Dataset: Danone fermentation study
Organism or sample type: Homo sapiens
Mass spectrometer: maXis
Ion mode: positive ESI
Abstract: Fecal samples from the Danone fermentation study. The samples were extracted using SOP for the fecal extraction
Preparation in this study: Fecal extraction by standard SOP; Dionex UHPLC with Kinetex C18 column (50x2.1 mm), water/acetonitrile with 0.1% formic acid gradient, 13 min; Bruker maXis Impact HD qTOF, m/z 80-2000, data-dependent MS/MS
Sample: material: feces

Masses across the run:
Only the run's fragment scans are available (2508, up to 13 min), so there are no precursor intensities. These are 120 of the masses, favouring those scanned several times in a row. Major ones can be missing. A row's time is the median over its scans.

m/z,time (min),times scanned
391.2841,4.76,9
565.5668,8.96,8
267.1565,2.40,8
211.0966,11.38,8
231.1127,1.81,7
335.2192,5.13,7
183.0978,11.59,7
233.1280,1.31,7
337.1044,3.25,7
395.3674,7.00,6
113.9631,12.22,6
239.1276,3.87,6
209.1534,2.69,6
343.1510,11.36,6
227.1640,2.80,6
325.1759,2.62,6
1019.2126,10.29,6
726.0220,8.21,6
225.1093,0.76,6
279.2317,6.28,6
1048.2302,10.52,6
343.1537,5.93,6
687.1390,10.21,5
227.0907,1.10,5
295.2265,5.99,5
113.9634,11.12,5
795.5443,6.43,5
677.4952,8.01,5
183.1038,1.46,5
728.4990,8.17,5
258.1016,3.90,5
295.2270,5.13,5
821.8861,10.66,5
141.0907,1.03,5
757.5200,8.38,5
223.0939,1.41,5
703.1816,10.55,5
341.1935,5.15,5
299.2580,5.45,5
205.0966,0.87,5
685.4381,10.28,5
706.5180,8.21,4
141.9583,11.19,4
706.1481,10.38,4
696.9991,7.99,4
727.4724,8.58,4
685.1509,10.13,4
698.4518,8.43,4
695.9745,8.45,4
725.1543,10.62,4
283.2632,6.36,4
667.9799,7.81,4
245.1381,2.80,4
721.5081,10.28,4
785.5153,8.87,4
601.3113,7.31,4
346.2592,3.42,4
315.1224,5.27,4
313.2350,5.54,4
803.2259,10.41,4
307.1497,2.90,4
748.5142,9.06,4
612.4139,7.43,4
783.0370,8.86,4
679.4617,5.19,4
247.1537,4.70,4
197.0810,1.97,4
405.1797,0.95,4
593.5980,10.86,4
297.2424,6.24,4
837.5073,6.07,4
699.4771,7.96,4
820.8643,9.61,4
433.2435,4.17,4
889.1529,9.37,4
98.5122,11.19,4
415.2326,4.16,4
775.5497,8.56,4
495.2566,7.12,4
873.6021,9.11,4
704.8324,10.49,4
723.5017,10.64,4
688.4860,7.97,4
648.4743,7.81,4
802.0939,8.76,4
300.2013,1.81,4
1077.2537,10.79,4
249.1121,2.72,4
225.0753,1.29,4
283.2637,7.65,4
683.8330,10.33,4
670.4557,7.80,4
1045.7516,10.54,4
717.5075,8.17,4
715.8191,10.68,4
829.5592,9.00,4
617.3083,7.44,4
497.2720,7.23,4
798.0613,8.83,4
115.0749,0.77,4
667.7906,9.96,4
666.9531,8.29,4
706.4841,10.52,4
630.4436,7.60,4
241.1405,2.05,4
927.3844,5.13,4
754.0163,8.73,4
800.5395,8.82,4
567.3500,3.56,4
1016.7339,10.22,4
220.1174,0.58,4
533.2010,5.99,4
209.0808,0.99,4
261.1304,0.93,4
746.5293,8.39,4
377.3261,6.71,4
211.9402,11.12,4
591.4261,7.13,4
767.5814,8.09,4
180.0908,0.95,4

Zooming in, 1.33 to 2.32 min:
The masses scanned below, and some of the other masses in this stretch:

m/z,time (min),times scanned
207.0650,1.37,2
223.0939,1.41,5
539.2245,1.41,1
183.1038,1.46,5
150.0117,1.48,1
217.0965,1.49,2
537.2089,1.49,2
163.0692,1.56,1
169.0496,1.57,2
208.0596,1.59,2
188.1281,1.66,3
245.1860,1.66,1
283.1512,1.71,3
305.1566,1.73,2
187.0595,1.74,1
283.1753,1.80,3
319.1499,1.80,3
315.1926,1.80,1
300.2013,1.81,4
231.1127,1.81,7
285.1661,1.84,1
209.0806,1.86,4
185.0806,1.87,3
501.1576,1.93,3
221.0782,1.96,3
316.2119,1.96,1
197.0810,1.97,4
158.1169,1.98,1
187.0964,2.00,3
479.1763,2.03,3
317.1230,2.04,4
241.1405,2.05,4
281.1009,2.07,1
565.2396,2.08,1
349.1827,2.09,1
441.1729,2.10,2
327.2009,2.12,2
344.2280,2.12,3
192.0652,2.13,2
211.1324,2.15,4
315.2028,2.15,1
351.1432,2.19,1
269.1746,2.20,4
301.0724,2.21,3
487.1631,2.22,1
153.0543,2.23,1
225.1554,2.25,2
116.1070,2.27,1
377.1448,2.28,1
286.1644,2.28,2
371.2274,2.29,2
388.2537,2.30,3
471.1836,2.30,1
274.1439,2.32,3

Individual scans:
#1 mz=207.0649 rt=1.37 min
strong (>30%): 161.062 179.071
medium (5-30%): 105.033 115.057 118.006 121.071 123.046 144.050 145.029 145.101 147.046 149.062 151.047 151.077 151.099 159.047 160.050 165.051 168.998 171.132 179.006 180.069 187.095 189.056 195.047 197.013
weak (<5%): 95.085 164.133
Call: Composition C11H11O4+; not identified further.

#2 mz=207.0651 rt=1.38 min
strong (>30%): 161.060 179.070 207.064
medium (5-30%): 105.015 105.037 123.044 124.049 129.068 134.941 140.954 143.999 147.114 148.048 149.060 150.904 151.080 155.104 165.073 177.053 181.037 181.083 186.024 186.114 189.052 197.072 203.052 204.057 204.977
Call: Composition C11H11O4+; not identified further.
Peak formulas, by exact mass: 123.044: C7H7O2+; 149.060: C9H9O2+; 161.060: C10H9O2+; 179.070: C10H11O3+; 207.064: precursor

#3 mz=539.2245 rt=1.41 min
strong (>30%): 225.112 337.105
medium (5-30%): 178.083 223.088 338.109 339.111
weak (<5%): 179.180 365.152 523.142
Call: Best ion formula, uncertain: C28H36NaO9+.
Peak formulas, by exact mass: 225.112: C12H17O4+; 337.105: C18H18NaO5+; 365.152: C26H21O2+

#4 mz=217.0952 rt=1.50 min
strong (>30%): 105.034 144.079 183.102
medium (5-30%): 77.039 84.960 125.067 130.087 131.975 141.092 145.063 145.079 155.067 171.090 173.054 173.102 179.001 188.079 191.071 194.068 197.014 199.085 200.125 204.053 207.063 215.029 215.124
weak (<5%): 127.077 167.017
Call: Neutral losses: CH2O2 to 171.090. Low-mass fragments fit 77.039 C6H5+.

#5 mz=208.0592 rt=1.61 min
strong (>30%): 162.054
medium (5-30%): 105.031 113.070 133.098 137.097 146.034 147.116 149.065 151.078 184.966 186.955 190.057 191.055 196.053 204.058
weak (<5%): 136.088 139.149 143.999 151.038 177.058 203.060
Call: Ion C10H10NO4+, likely [M+H]+ of C10H9NO4; structure open. A better scan would help confirm this.
Peak formulas, by exact mass: 151.038: C8H7O3+; 162.054: C9H8NO2+

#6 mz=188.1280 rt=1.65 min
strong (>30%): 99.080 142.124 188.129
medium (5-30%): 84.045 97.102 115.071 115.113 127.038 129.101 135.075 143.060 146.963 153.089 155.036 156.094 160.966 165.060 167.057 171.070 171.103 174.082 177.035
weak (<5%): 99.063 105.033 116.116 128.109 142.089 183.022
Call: Composition C9H18NO3+; not identified further.

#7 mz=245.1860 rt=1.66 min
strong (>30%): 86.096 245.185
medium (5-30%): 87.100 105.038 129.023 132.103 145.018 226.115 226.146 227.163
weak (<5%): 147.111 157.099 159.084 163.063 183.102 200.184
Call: Tentatively Leucylleucine, CC(C)CC(N)C(=O)NC(CC(C)C)C(=O)O or a related isomer (C12H24N2O3, [M+H]+). Class: Carboxylic acids and derivatives.
Peak formulas, by exact mass: 86.096: C5H12N+; 245.185: precursor
Structure candidates for C12H24N2O3 [M+H]+, most likely first: Leucylleucine, CC(C)CC(N)C(=O)NC(CC(C)C)C(=O)O, p=19%; 2-[[(2S)-2-amino-4-methylpentanoyl]amino]hexanoic acid, CCCCC(NC(=O)C(N)CC(C)C)C(=O)O, p=9%; H-Leu-Ile-OH, CCC(C)C(NC(=O)C(N)CC(C)C)C(=O)O, p=6%; H-Ile-Leu-OH, CCC(C)C(N)C(=O)NC(CC(C)C)C(=O)O, p=4%; other, p=62%

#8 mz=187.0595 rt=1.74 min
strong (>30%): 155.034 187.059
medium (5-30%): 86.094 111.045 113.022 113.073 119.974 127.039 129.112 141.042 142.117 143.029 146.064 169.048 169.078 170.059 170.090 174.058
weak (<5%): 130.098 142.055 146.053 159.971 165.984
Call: Ion C8H11O5+, likely [M+H]+ of C8H10O5; structure open. A better scan would help confirm this.
Peak formulas, by exact mass: 127.039: C6H7O3+; 155.034: C7H7O4+; 187.059: precursor
Structure candidates for C8H10O5 [M+H]+, most likely first: methyl 2-(3-methoxy-5-oxo-2H-furan-2-yl)acetate, COC(=O)CC1OC(=O)C=C1OC, p=31%; dimethyl (Z)-4-oxohex-2-enedioate, COC(=O)C=CC(=O)CC(=O)OC, p=12%; methyl 2-(4-hydroxy-3-methyl-5-oxo-2H-furan-2-yl)acetate, COC(=O)CC1OC(=O)C(O)=C1C, p=4%; other, p=53%

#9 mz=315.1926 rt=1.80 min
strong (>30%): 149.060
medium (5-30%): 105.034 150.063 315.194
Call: [M+Na]+ of C18H28O3; best candidate, uncertain: 2-nonoxyethyl benzoate, CCCCCCCCCOCCOC(=O)c1ccccc1.
Peak formulas, by exact mass: 105.034: C7H5O+; 149.060: C9H9O2+; 315.194: precursor
Structure candidates for C18H28O3 [M+Na]+, most likely first: 2-nonoxyethyl benzoate, CCCCCCCCCOCCOC(=O)c1ccccc1, p=67%; other, p=33%

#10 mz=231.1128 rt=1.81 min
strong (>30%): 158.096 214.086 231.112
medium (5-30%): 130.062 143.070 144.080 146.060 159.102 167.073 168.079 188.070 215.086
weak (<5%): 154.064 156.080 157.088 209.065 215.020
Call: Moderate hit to Tetrahydroharman-3-carboxylic acid, OC(=O)C1Cc2c([nH]c3ccccc23)C(C)N1; C13H14N2O2 as [M+H]+. The formula is firmer than the structure. Compound class: Alkaloids and derivatives > Harmala alkaloids.
Peak formulas, by exact mass: 144.080: C10H10N+; 146.060: C9H8NO+; 158.096: C11H12N+; 168.079: C12H10N+; 188.070: C11H10NO2+; 214.086: C13H12NO2+; 231.112: precursor

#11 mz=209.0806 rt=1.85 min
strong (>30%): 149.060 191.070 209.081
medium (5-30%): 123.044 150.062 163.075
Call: Composition C11H13O4+; not identified further.
Peak formulas, by exact mass: 123.044: C7H7O2+; 149.060: C9H9O2+; 163.075: C10H11O2+; 191.070: C11H11O3+; 209.081: precursor

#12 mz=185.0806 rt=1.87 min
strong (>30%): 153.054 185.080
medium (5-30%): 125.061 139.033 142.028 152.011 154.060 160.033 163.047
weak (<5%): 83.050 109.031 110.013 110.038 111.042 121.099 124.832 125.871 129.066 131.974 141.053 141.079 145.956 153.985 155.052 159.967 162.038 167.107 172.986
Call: Ion C9H13O4+, likely [M+H]+ of C9H12O4; structure open.
Peak formulas, by exact mass: 83.050: C5H7O+; 153.054: C8H9O3+; 185.080: precursor
Structure candidates for C9H12O4 [M+H]+, most likely first: 3,4,5-Trimethoxyphenol, COc1cc(O)cc(OC)c1OC, p=11%; 2,4,5-trimethoxyphenol, COc1cc(OC)c(OC)cc1O, p=5%; other, p=84%

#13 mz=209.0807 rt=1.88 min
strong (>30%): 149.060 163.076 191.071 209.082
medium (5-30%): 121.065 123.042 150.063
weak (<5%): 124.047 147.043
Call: Composition C11H13O4+; not identified further.
Peak formulas, by exact mass: 121.065: C8H9O+; 147.043: C9H7O2+; 149.060: C9H9O2+; 163.076: C10H11O2+; 191.071: C11H11O3+; 209.082: precursor

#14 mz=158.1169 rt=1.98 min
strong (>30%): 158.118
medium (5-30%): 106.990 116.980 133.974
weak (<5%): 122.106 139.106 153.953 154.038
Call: Composition C8H16NO2+; not identified further. A better scan would help confirm this.

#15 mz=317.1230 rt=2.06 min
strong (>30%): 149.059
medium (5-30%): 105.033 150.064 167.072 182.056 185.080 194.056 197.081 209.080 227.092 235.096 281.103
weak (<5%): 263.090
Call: Composition C14H21O8+; not identified further. Possibly formed in the source.
Peak formulas, by exact mass: 105.033: C7H5O+; 149.059: C9H9O2+; 185.080: C9H13O4+; 197.081: C10H13O4+; 209.080: C11H13O4+; 227.092: C11H15O5+; 235.096: C13H15O4+

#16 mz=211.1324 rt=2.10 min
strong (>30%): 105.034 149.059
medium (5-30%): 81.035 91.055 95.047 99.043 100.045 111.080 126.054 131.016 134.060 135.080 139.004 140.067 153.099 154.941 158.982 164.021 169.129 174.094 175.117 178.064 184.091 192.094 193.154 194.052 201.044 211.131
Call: Composition C12H19O3+; not identified further.
Peak formulas, by exact mass: 99.043: C5H7O2+; 105.034: C7H5O+; 111.080: C7H11O+; 135.080: C9H11O+; 149.059: C9H9O2+; 211.131: precursor
Structure candidates for C12H18O3 [M+H]+, most likely first: Jasmonic acid, CCC=CCC1C(=O)CCC1CC(=O)O, p=7%; 2-(4-oxo-5-pentylcyclopent-2-en-1-yl)acetic acid, CCCCCC1C(=O)C=CC1CC(=O)O, p=4%; other, p=89%

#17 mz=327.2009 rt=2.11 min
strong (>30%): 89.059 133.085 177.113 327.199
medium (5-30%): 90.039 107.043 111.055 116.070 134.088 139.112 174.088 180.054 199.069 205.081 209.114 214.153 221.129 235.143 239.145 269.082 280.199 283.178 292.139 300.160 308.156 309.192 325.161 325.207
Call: heptaethylene glycol, OCCOCCOCCOCCOCCOCCOCCO; C14H30O8, [M+H]+. No standard was run. Class: Organooxygen compounds.
Peak formulas, by exact mass: 89.059: C4H9O2+ from *CCOCCO; 133.085: C6H13O3+ from *CCOCCOCCO; 139.112: C9H15O+; 177.113: C8H17O4+ from *CCOCCOCCOCCO; 327.199: precursor
Structure candidates for C14H30O8 [M+H]+, most likely first: heptaethylene glycol, OCCOCCOCCOCCOCCOCCOCCO, p=100%; other, p=0%

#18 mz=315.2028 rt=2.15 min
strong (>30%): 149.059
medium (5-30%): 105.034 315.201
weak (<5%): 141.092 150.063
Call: Ranked ion formulas (unconfirmed): C14H27N4O4+, score 0.43.

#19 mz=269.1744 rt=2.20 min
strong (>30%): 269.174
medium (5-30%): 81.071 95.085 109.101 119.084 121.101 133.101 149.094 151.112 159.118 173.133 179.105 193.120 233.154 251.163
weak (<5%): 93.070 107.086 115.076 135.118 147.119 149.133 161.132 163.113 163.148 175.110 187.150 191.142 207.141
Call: Composition C15H25O4+; not identified further. A better scan would help confirm this.

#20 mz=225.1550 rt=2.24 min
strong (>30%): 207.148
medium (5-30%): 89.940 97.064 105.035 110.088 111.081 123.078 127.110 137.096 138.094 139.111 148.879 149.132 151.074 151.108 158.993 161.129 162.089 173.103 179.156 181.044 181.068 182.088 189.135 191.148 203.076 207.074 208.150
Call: Low-mass fragments fit 151.108 C5H15N2O3+, 149.132 C11H17+.

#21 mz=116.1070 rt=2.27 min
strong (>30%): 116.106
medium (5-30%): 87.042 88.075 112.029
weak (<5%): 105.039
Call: Composition C6H14NO+; not identified further.

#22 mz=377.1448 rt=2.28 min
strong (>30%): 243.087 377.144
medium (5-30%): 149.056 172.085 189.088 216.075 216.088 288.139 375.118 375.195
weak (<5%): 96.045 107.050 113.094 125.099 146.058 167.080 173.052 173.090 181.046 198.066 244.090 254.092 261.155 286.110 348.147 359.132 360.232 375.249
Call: [M+H]+ of C17H20N4O6; best candidate, uncertain: Riboflavin, Cc1cc2nc3c(=O)[nH]c(=O)nc-3n(CC(O)C(O)C(O)CO)c2cc1C. Class: Pteridines and derivatives.
Peak formulas, by exact mass: 96.045: C5H6NO+; 189.088: C7H13N2O4+; 198.066: C11H8N3O+; 216.088: C12H12N2O2+•; 254.092: C14H12N3O2+; 377.144: precursor
Structure candidates for C17H20N4O6 [M+H]+, most likely first: Riboflavin, Cc1cc2nc3c(=O)[nH]c(=O)nc-3n(CC(O)C(O)C(O)CO)c2cc1C, p=58%; Cc1ccc2c(nc3c(=O)[nH]c(=O)nc-3n2CC(O)C(O)C(O)CO)c1C, p=10%; other, p=32%

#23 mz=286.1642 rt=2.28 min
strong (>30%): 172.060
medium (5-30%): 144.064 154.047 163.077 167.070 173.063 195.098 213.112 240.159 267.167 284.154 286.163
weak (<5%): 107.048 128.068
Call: Ion C14H24NO5+, likely [M+H]+ of C14H23NO5; structure open. Class: Carboxylic acids and derivatives. A better scan would help confirm this.
Peak formulas, by exact mass: 107.048: C7H7O+; 167.070: C9H11O3+; 172.060: C7H10NO4+; 213.112: C11H17O4+; 240.159: C13H22NO3+; 286.163: precursor

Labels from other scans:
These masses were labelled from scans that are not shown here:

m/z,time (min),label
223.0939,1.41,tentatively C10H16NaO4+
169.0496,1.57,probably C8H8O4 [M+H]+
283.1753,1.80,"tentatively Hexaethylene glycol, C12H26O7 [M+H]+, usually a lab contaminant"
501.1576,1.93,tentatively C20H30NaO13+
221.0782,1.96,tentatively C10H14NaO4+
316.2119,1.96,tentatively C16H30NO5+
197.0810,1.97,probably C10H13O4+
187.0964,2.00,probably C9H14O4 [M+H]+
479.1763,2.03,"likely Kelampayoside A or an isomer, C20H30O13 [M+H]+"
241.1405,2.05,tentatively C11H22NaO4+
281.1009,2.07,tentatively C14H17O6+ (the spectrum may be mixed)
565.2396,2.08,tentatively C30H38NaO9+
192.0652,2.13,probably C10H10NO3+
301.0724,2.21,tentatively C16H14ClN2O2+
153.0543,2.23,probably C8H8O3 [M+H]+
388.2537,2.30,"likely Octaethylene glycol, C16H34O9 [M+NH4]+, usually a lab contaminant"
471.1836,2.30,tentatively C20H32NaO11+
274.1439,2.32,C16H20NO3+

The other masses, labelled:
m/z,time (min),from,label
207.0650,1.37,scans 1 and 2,probably C11H11O4+
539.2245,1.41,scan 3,tentatively C28H36NaO9+
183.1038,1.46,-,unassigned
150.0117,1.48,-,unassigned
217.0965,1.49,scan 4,unassigned
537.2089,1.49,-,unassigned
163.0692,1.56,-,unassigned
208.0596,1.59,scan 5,probably C10H9NO4 [M+H]+
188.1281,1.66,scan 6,probably C9H18NO3+
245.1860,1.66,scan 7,"tentatively Leucylleucine or an isomer, C12H24N2O3 [M+H]+"
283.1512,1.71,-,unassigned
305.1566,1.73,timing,"probably [M+Na]+ of the molecule that gives 283.1753 (tentatively Hexaethylene glycol), usually a lab contaminant"
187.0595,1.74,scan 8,probably C8H10O5 [M+H]+
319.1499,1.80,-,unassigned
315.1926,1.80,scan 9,"tentatively 2-nonoxyethyl benzoate, C18H28O3 [M+Na]+, usually a lab contaminant"
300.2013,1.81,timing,"probably [M+NH4]+ of the molecule that gives 283.1753 (tentatively Hexaethylene glycol), usually a lab contaminant"
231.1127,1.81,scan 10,"tentatively Tetrahydroharman-3-carboxylic acid or an isomer, C13H14N2O2 [M+H]+"
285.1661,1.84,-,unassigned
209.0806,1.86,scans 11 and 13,C11H13O4+
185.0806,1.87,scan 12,probably C9H12O4 [M+H]+
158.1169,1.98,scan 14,probably C8H16NO2+
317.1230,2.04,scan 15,C14H21O8+
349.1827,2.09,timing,"probably [M+Na]+ of the molecule that gives 327.2009 (heptaethylene glycol), usually a lab contaminant"
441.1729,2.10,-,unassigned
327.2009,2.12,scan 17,"heptaethylene glycol, C14H30O8 [M+H]+, usually a lab contaminant"
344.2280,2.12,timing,"probably [M+NH4]+ of the molecule that gives 327.2009 (heptaethylene glycol), usually a lab contaminant"
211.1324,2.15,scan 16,C12H19O3+
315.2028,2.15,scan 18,unassigned
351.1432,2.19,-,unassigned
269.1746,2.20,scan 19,probably C15H25O4+
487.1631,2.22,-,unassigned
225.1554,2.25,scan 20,unassigned
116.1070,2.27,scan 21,probably C6H14NO+
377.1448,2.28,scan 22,"tentatively Riboflavin, C17H20N4O6 [M+H]+"
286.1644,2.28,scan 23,probably C14H23NO5 [M+H]+
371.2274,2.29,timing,"probably [M+H]+ of the molecule that gives 388.2537 (likely Octaethylene glycol), usually a lab contaminant"

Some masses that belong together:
- At 1.80 min, 3 masses probably come from one molecule, tentatively Hexaethylene glycol (C12H26O7), usually a lab contaminant: 283.1753 [M+H]+, 305.1566 [M+Na]+ and 300.2013 [M+NH4]+.
- At 2.12 min, 3 masses probably come from one molecule, heptaethylene glycol (C14H30O8), usually a lab contaminant: 327.2009 [M+H]+, 349.1827 [M+Na]+ and 344.2280 [M+NH4]+.
- At 2.30 min, 2 masses probably come from one molecule, likely Octaethylene glycol (C16H34O9), usually a lab contaminant: 388.2537 [M+NH4]+ and 371.2274 [M+H]+.